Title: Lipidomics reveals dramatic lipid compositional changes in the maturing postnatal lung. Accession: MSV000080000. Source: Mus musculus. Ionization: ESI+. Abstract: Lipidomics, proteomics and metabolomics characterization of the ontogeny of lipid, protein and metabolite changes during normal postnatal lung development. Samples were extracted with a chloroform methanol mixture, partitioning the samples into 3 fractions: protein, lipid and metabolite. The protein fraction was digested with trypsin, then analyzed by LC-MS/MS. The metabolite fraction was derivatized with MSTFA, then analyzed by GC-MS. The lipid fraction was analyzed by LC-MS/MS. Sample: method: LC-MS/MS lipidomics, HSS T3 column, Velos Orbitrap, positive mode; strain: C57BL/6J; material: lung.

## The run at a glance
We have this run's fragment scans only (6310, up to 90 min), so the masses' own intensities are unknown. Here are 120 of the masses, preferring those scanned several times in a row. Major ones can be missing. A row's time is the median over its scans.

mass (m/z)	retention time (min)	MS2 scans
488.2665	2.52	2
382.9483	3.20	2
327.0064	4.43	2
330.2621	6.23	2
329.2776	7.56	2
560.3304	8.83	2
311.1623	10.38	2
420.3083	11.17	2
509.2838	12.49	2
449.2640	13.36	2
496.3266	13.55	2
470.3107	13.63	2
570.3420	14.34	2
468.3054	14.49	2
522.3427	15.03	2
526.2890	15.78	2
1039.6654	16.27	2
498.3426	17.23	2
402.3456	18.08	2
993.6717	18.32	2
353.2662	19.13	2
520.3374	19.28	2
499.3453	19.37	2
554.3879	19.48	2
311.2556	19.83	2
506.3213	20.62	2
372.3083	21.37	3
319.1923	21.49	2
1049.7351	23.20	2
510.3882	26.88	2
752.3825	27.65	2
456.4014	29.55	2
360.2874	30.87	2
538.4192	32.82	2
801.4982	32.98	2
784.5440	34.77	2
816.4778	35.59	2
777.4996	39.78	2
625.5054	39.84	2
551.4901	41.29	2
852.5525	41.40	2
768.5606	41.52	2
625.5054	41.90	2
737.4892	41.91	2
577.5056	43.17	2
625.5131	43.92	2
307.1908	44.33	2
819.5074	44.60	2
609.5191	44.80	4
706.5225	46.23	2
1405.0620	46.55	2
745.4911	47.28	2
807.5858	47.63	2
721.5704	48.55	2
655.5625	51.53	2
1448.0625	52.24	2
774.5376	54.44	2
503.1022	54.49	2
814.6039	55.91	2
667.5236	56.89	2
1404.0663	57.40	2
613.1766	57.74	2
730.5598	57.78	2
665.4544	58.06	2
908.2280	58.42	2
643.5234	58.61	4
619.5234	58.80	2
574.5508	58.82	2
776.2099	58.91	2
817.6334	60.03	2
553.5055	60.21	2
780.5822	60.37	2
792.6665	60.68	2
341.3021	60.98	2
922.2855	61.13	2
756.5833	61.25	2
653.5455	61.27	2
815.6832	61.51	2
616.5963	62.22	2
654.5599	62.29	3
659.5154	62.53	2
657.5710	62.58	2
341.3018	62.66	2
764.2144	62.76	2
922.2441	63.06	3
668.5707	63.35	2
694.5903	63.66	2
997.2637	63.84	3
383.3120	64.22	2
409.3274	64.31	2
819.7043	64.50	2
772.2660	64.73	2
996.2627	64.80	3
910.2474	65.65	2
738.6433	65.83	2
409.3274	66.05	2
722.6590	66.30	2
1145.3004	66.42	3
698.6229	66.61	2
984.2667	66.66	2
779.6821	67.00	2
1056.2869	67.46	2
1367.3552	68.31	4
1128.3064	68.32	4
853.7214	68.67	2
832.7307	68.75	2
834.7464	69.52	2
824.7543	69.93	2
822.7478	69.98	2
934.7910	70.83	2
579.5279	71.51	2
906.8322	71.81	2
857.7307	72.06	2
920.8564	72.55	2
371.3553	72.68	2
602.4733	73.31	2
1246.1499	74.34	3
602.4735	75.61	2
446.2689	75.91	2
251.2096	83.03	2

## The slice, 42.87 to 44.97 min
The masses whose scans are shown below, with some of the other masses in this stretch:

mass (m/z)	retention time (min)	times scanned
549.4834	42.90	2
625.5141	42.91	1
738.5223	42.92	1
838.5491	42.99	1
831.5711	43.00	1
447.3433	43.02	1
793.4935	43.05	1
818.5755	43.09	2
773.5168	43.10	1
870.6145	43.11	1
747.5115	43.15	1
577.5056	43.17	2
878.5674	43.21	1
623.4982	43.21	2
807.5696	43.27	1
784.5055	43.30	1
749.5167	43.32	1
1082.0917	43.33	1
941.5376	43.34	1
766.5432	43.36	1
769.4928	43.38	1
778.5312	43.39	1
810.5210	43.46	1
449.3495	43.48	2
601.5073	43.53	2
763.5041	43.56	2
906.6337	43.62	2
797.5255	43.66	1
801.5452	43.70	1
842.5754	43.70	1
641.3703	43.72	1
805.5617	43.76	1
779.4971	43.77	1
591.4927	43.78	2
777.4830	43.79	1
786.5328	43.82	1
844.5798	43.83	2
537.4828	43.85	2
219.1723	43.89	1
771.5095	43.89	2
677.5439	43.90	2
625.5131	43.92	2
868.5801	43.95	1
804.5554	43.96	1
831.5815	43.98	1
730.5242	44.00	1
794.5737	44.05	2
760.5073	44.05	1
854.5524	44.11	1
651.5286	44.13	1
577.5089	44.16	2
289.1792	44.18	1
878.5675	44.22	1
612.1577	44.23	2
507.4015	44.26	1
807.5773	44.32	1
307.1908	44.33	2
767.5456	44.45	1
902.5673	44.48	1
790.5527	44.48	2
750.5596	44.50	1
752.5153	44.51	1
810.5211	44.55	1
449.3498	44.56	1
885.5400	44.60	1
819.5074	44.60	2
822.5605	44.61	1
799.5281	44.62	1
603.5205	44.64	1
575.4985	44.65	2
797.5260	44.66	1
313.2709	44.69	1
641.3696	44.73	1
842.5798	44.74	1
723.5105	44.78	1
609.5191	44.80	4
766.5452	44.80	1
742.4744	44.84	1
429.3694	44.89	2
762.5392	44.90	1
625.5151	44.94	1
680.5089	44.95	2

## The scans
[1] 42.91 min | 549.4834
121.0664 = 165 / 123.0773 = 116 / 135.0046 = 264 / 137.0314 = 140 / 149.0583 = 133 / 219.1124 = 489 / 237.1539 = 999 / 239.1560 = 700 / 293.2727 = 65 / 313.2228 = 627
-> Ion formula C35H65O4+; adduct and structure open. This scan alone may not settle the call. Much of the strong signal is not assigned to this ion.

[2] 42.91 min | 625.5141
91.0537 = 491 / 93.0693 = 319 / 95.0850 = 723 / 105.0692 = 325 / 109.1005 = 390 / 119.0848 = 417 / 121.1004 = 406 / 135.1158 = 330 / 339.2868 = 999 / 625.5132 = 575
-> C41H69O4+; most likely C41H70O5 as [M+H-H2O]+. No structure assigned. Confidence 0.98. Class: Glycerolipids.
Assigned peaks:
- 91.0537 C7H7+
- 93.0693 C7H9+
- 95.0850 C7H11+
- 105.0692 C8H9+
- 109.1005 C8H13+
- 119.0848 C9H11+
- 121.1004 C9H13+
- 135.1158 C10H15+
- 339.2868 C21H39O3+
- 625.5132 C41H69O4+ (precursor)

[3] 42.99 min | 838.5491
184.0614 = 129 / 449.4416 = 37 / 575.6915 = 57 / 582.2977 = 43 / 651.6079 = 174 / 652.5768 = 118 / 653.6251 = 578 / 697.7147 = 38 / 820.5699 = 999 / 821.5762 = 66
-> Ion formula C44H82NNaO10P+; adduct and structure open. Another ion of the same compound would help confirm this.

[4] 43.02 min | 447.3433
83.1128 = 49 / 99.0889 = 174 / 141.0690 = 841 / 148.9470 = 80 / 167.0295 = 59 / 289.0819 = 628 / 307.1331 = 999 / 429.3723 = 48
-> Ion formula probably C28H47O4+. This scan alone may not settle the call. Much of the strong signal is not assigned to this ion.

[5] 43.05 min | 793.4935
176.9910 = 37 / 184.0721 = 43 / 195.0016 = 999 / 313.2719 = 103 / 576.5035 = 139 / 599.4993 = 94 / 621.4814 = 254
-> C42H75NaO10P+; most likely C42H75O10P as [M+Na]+. No structure assigned. Confidence 0.96. Class: Glycerophospholipids.
Assigned peaks:
- 195.0016 C3H9NaO6P+
- 313.2719 C19H37O3+

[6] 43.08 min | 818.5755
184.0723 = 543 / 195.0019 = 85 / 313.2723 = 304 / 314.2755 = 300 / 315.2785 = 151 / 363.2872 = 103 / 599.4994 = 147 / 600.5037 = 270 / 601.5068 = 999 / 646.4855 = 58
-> Tentatively the lipid PS 38:2 (C44H82NO10P, [M+H]+). The selected precursor is its M+2 isotope peak. Confidence 0.62.

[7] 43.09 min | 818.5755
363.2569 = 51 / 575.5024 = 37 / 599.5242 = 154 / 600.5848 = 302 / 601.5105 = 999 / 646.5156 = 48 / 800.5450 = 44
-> Tentatively the lipid PC 36:3;O2 (C44H82NO10P, [M+H]+). The selected precursor is its M+2 isotope peak. Confidence 0.58.

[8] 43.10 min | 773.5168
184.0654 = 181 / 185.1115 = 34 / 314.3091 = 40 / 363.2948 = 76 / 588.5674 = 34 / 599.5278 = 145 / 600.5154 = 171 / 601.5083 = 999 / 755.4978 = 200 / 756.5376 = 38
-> Ion formula probably C42H76O10P+. The selected precursor is its M+2 isotope peak. Confidence 0.51.

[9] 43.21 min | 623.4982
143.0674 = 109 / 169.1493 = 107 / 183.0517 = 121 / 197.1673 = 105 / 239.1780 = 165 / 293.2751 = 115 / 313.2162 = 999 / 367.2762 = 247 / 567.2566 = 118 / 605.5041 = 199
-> Ion formula C41H67O4+; adduct and structure open. This scan alone may not settle the call.

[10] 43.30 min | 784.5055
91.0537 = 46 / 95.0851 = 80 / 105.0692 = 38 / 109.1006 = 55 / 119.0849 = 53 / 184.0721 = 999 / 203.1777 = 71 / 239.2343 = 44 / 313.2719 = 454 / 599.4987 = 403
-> [M+H]+ of PS 36:4, C42H74NO10P (rule-based lipid annotation).
Assigned peaks:
- 91.0537 C7H7+
- 95.0851 C7H11+
- 109.1006 C8H13+
- 119.0849 C9H11+
- 203.1777 C15H23+
- 313.2719 C19H37O3+
- 599.4987 C39H67O4+

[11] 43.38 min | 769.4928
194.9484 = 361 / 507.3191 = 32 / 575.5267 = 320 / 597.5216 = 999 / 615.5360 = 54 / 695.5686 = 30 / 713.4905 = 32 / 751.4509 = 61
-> Ion formula probably C40H75NaO10P+. This scan alone may not settle the call.

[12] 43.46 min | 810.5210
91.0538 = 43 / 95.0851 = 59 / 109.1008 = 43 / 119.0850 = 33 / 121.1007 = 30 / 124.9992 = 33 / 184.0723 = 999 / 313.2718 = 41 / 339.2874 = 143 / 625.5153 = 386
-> Fragments are those of a phosphatidylserine. Mass fits PS 38:5, C44H76NO10P, as [M+H]+.
Assigned peaks:
- 91.0538 C7H7+
- 95.0851 C7H11+
- 109.1008 C8H13+
- 313.2718 C19H37O3+
- 339.2874 C21H39O3+

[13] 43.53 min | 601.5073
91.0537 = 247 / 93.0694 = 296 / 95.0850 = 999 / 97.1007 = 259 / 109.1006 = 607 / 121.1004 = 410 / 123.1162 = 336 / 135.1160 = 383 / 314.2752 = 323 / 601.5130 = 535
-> By mass alone: 135.1160 C10H15+, 123.1162 C9H15+, 121.1004 C9H13+, 109.1006 C8H13+, 97.1007 C7H13+, 95.0850 C7H11+, 93.0694 C7H9+, 91.0537 C7H7+. Often a marker: 91.0537 (benzyl or tropylium); isomers are possible. Tentative formulas, best first: C34H69N2O6+ 0.11.

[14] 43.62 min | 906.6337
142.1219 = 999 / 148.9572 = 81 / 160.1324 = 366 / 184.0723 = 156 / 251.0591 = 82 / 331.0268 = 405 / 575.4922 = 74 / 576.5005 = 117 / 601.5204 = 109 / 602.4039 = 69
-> By mass alone: 160.1324 C8H18NO2+, 142.1219 C8H16NO+.

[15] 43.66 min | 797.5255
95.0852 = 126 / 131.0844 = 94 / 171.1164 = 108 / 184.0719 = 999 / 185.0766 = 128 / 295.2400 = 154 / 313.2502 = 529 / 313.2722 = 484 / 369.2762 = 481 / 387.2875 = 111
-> By mass alone: 171.1164 C13H15+, 131.0844 C10H11+, 95.0852 C7H11+.

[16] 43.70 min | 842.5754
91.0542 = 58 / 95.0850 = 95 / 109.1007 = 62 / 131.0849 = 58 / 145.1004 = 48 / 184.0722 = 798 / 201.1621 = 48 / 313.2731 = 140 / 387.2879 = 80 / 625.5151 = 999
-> By mass alone: 131.0849 C10H11+, 109.1007 C8H13+, 95.0850 C7H11+, 91.0542 C7H7+.

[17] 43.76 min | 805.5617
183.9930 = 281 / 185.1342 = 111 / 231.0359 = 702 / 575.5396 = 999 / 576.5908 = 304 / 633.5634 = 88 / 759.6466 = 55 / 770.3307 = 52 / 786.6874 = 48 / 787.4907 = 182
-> Ion formula probably C42H82N2O10P+. Another ion of the same compound would help confirm this. Confidence 0.54.
Assigned peaks:
- 231.0359 C4H12N2O7P+

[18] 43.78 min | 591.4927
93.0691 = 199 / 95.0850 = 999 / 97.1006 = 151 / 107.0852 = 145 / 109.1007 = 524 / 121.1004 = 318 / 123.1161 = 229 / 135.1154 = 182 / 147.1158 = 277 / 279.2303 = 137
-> Ion formula probably C37H67O5+. Confidence 0.80.
Assigned peaks:
- 93.0691 C7H9+
- 95.0850 C7H11+
- 97.1006 C7H13+
- 107.0852 C8H11+
- 109.1007 C8H13+
- 121.1004 C9H13+
- 123.1161 C9H15+
- 135.1154 C10H15+
- 147.1158 C11H15+
- 279.2303 C18H31O2+

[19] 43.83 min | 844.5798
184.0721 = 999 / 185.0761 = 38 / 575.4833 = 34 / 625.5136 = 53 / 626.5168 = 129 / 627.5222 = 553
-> Ion formula probably C49H83NO8P+. Confidence 0.71. Class: Glycerophospholipids.
Assigned peaks:
- 184.0721 C5H15NO4P+

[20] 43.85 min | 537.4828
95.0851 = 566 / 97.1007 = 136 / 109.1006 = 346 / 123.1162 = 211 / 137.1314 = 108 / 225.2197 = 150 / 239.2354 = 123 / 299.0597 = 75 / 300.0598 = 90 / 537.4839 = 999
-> Ion formula probably C34H65O4+.
Assigned peaks:
- 95.0851 C7H11+
- 97.1007 C7H13+
- 109.1006 C8H13+
- 123.1162 C9H15+
- 137.1314 C10H17+
- 225.2197 C15H29O+
- 239.2354 C16H31O+
- 537.4839 C34H65O4+ (precursor)

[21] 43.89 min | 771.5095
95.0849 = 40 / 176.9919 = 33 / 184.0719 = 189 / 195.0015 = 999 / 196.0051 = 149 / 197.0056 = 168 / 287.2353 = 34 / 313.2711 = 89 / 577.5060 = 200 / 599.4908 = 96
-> Ion formula probably C40H77NaO10P+.
Assigned peaks:
- 95.0849 C7H11+
- 195.0015 C3H9NaO6P+
- 313.2711 C19H37O3+

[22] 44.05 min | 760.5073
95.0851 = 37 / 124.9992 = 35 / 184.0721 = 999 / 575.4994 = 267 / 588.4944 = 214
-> C40H75NO10P+; most likely C40H74NO10P as [M+H]+. No structure assigned. Confidence 0.95. Class: Glycerophospholipids.
Assigned peaks:
- 184.0721 C5H15NO4P+
- 575.4994 C37H67O4+
- 588.4944 C37H66NO4+

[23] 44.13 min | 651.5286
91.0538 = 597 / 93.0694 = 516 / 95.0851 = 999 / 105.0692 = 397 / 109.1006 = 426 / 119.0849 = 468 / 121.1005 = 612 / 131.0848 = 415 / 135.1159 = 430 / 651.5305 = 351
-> C43H71O4+; most likely C43H72O5 as [M+H-H2O]+. No structure assigned. Confidence 0.92. Class: Glycerolipids.
Assigned peaks:
- 91.0538 C7H7+
- 93.0694 C7H9+
- 95.0851 C7H11+
- 105.0692 C8H9+
- 109.1006 C8H13+
- 119.0849 C9H11+
- 121.1005 C9H13+
- 131.0848 C10H11+
- 135.1159 C10H15+
- 651.5305 C43H71O4+ (precursor)

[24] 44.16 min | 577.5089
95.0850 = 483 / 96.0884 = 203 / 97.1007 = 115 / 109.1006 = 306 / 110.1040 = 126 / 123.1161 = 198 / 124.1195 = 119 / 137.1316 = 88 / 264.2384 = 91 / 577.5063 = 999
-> By mass alone: 137.1316 C10H17+, 123.1161 C9H15+, 109.1006 C8H13+, 97.1007 C7H13+, 95.0850 C7H11+.

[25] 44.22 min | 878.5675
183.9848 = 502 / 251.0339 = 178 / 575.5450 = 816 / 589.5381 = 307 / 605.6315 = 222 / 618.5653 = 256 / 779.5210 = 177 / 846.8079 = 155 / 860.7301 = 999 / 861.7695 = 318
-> Ion formula probably C45H85NO13P+.

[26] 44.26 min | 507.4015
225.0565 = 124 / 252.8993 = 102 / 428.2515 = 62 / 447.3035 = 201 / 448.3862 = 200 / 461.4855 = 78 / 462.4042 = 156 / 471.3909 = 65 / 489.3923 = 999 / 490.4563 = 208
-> Neutral losses: H2O to 489.3923. Tentative formulas, best first: C31H55O5+ 0.54. Top candidate: [M+H]+ of C31H54O5.

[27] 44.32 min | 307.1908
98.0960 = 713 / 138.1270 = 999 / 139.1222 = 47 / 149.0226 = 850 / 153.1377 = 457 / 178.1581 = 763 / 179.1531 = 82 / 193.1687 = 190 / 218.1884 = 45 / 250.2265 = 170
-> By mass alone: 153.1377 C9H17N2+, 138.1270 C9H16N+, 98.0960 C6H12N+.

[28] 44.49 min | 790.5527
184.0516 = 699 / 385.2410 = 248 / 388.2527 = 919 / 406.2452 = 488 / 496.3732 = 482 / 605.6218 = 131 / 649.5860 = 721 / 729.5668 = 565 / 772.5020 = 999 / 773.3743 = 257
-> Ion formula probably C42H81NO10P+.

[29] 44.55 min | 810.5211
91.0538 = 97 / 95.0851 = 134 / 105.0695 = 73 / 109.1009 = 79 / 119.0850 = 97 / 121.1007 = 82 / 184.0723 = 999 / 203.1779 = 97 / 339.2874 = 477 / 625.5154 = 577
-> PS 38:5, C44H76NO10P, [M+H]+; phosphatidylserine by its class-specific fragments. Sum composition; the individual chains are not resolved.
Assigned peaks:
- 91.0538 C7H7+
- 95.0851 C7H11+
- 105.0695 C8H9+
- 109.1009 C8H13+
- 119.0850 C9H11+
- 121.1007 C9H13+
- 203.1779 C15H23+
- 339.2874 C21H39O3+

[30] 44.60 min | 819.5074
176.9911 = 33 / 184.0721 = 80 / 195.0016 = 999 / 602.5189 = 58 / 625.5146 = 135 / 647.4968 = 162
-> Ion formula probably C44H77NaO10P+. Confidence 0.52.
Assigned peaks:
- 195.0016 C3H9NaO6P+

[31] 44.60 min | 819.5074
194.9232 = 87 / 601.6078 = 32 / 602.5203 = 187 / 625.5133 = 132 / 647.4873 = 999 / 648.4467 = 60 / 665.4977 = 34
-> Ion formula probably C44H77NaO10P+. Another ion of the same compound would help confirm this. Confidence 0.69.

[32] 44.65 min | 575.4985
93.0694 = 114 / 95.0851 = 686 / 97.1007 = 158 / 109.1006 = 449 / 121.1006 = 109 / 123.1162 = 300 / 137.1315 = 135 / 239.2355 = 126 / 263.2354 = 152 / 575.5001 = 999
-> Ion formula probably C37H67O4+. Confidence 0.56.
Assigned peaks:
- 93.0694 C7H9+
- 95.0851 C7H11+
- 97.1007 C7H13+
- 109.1006 C8H13+
- 121.1006 C9H13+
- 123.1162 C9H15+
- 137.1315 C10H17+
- 239.2355 C16H31O+
- 263.2354 C18H31O+
- 575.5001 C37H67O4+ (precursor)

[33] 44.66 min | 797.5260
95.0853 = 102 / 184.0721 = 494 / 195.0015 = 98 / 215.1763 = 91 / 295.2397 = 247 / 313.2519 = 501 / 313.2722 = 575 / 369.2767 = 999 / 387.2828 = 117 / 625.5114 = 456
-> By mass alone: 95.0853 C7H11+.

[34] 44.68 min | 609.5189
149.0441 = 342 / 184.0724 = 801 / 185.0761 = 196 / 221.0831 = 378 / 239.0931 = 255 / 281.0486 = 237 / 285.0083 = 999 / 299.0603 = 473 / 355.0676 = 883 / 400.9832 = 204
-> Unassigned.

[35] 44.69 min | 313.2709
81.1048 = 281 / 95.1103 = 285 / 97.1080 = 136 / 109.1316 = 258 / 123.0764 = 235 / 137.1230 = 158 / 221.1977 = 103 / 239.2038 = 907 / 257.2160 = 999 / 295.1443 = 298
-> Ion formula C19H37O3+; adduct and structure open. This scan alone may not settle the call. Much of the strong signal is not assigned to this ion.

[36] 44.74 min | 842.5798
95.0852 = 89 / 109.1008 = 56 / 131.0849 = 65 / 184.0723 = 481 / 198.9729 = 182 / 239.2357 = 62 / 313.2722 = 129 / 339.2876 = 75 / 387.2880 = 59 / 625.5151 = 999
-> By mass alone: 131.0849 C10H11+, 109.1008 C8H13+, 95.0852 C7H11+.

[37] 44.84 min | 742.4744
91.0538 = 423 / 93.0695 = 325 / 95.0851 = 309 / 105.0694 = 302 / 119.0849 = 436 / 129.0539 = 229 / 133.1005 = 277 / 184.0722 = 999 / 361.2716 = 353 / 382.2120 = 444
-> Ion formula probably C43H69NO7P+. Confidence 0.51.
Assigned peaks:
- 91.0538 C7H7+
- 93.0695 C7H9+
- 95.0851 C7H11+
- 105.0694 C8H9+
- 119.0849 C9H11+
- 129.0539 C6H9O3+
- 133.1005 C10H13+
- 184.0722 C5H15NO4P+
- 361.2716 C23H37O3+
- 382.2120 C20H33NO4P+

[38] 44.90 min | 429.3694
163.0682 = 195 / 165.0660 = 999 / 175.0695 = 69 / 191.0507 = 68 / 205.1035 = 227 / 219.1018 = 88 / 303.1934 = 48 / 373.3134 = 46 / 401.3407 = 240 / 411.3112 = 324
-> Ion formula C29H49O2+; adduct and structure open. This scan alone may not settle the call. Much of the strong signal is not assigned to this ion.

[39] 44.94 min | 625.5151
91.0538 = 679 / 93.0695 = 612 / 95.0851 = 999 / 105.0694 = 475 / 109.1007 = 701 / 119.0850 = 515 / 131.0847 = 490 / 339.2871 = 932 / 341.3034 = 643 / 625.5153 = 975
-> C41H69O4+; most likely C41H70O5 as [M+H-H2O]+. No structure assigned. Confidence 0.97. Class: Glycerolipids.
Assigned peaks:
- 91.0538 C7H7+
- 93.0695 C7H9+
- 95.0851 C7H11+
- 105.0694 C8H9+
- 109.1007 C8H13+
- 119.0850 C9H11+
- 131.0847 C10H11+
- 339.2871 C21H39O3+
- 341.3034 C21H41O3+
- 625.5153 C41H69O4+ (precursor)

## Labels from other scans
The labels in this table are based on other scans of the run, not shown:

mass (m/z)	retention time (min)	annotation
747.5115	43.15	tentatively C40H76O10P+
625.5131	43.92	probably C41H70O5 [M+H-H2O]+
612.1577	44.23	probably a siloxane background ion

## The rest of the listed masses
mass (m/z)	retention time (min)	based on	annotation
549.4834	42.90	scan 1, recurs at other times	probably C35H65O4+ (the spectrum may be mixed) (perhaps background, or a peak's tail)
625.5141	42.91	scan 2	probably C41H70O5 [M+H-H2O]+
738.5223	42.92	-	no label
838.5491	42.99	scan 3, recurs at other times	probably C44H82NNaO10P+ (perhaps background, or a peak's tail)
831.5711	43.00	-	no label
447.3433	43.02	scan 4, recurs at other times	tentatively C28H47O4+ (the spectrum may be mixed) (perhaps background, or a peak's tail)
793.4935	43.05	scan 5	probably C42H75O10P [M+Na]+
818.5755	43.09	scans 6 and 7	perhaps an isotope peak of C44H83NO10P+
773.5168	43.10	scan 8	perhaps an isotope peak of C42H76O10P+
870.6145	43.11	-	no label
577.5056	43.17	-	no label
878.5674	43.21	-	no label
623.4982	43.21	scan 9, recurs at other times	probably C41H67O4+ (perhaps background, or a peak's tail)
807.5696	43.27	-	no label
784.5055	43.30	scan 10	PS 36:4, C42H74NO10P [M+H]+
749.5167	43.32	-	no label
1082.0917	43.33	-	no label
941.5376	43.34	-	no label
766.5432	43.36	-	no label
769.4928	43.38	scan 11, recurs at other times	tentatively C40H75NaO10P+ (perhaps background, or a peak's tail)
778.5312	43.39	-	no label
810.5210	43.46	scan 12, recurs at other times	PS 38:5, C44H76NO10P [M+H]+ (perhaps background, or a peak's tail)
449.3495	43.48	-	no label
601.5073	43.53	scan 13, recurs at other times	no label (perhaps background, or a peak's tail)
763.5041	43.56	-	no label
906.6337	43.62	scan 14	no label
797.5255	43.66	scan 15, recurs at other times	no label (perhaps background, or a peak's tail)
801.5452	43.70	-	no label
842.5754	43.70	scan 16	no label
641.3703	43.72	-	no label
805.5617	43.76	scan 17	tentatively C42H82N2O10P+
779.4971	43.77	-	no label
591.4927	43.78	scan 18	tentatively C37H67O5+
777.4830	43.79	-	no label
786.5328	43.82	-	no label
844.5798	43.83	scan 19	tentatively C49H83NO8P+
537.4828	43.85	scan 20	tentatively C34H65O4+
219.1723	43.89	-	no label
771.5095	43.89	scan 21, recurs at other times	tentatively C40H77NaO10P+ (perhaps background, or a peak's tail)
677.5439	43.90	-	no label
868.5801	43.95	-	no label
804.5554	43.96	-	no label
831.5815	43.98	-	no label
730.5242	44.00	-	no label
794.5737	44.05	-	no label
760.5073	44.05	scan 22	probably C40H74NO10P [M+H]+
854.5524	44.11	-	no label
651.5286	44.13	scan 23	probably C43H72O5 [M+H-H2O]+
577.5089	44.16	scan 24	no label
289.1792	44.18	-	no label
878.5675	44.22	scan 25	tentatively C45H85NO13P+
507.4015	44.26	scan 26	no label
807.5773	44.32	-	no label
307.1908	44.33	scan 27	no label
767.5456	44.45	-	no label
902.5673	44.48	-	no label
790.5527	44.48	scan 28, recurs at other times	tentatively C42H81NO10P+ (perhaps background, or a peak's tail)
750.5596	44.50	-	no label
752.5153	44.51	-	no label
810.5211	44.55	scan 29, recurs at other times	PS 38:5, C44H76NO10P [M+H]+ (perhaps background, or a peak's tail)
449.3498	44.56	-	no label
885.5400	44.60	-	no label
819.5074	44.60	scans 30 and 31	tentatively C44H77NaO10P+
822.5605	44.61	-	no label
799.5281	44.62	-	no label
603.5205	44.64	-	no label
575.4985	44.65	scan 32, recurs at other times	tentatively C37H67O4+ (perhaps background, or a peak's tail)
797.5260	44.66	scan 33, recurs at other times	no label (perhaps background, or a peak's tail)
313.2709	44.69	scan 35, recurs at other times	probably C19H37O3+ (the spectrum may be mixed) (perhaps background, or a peak's tail)
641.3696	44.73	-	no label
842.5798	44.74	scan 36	no label
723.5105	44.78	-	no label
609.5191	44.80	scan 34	no label
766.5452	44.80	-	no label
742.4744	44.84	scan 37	tentatively C43H69NO7P+
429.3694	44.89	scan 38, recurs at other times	probably C29H49O2+ (the spectrum may be mixed) (perhaps background, or a peak's tail)
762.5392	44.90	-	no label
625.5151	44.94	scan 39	probably C41H70O5 [M+H-H2O]+
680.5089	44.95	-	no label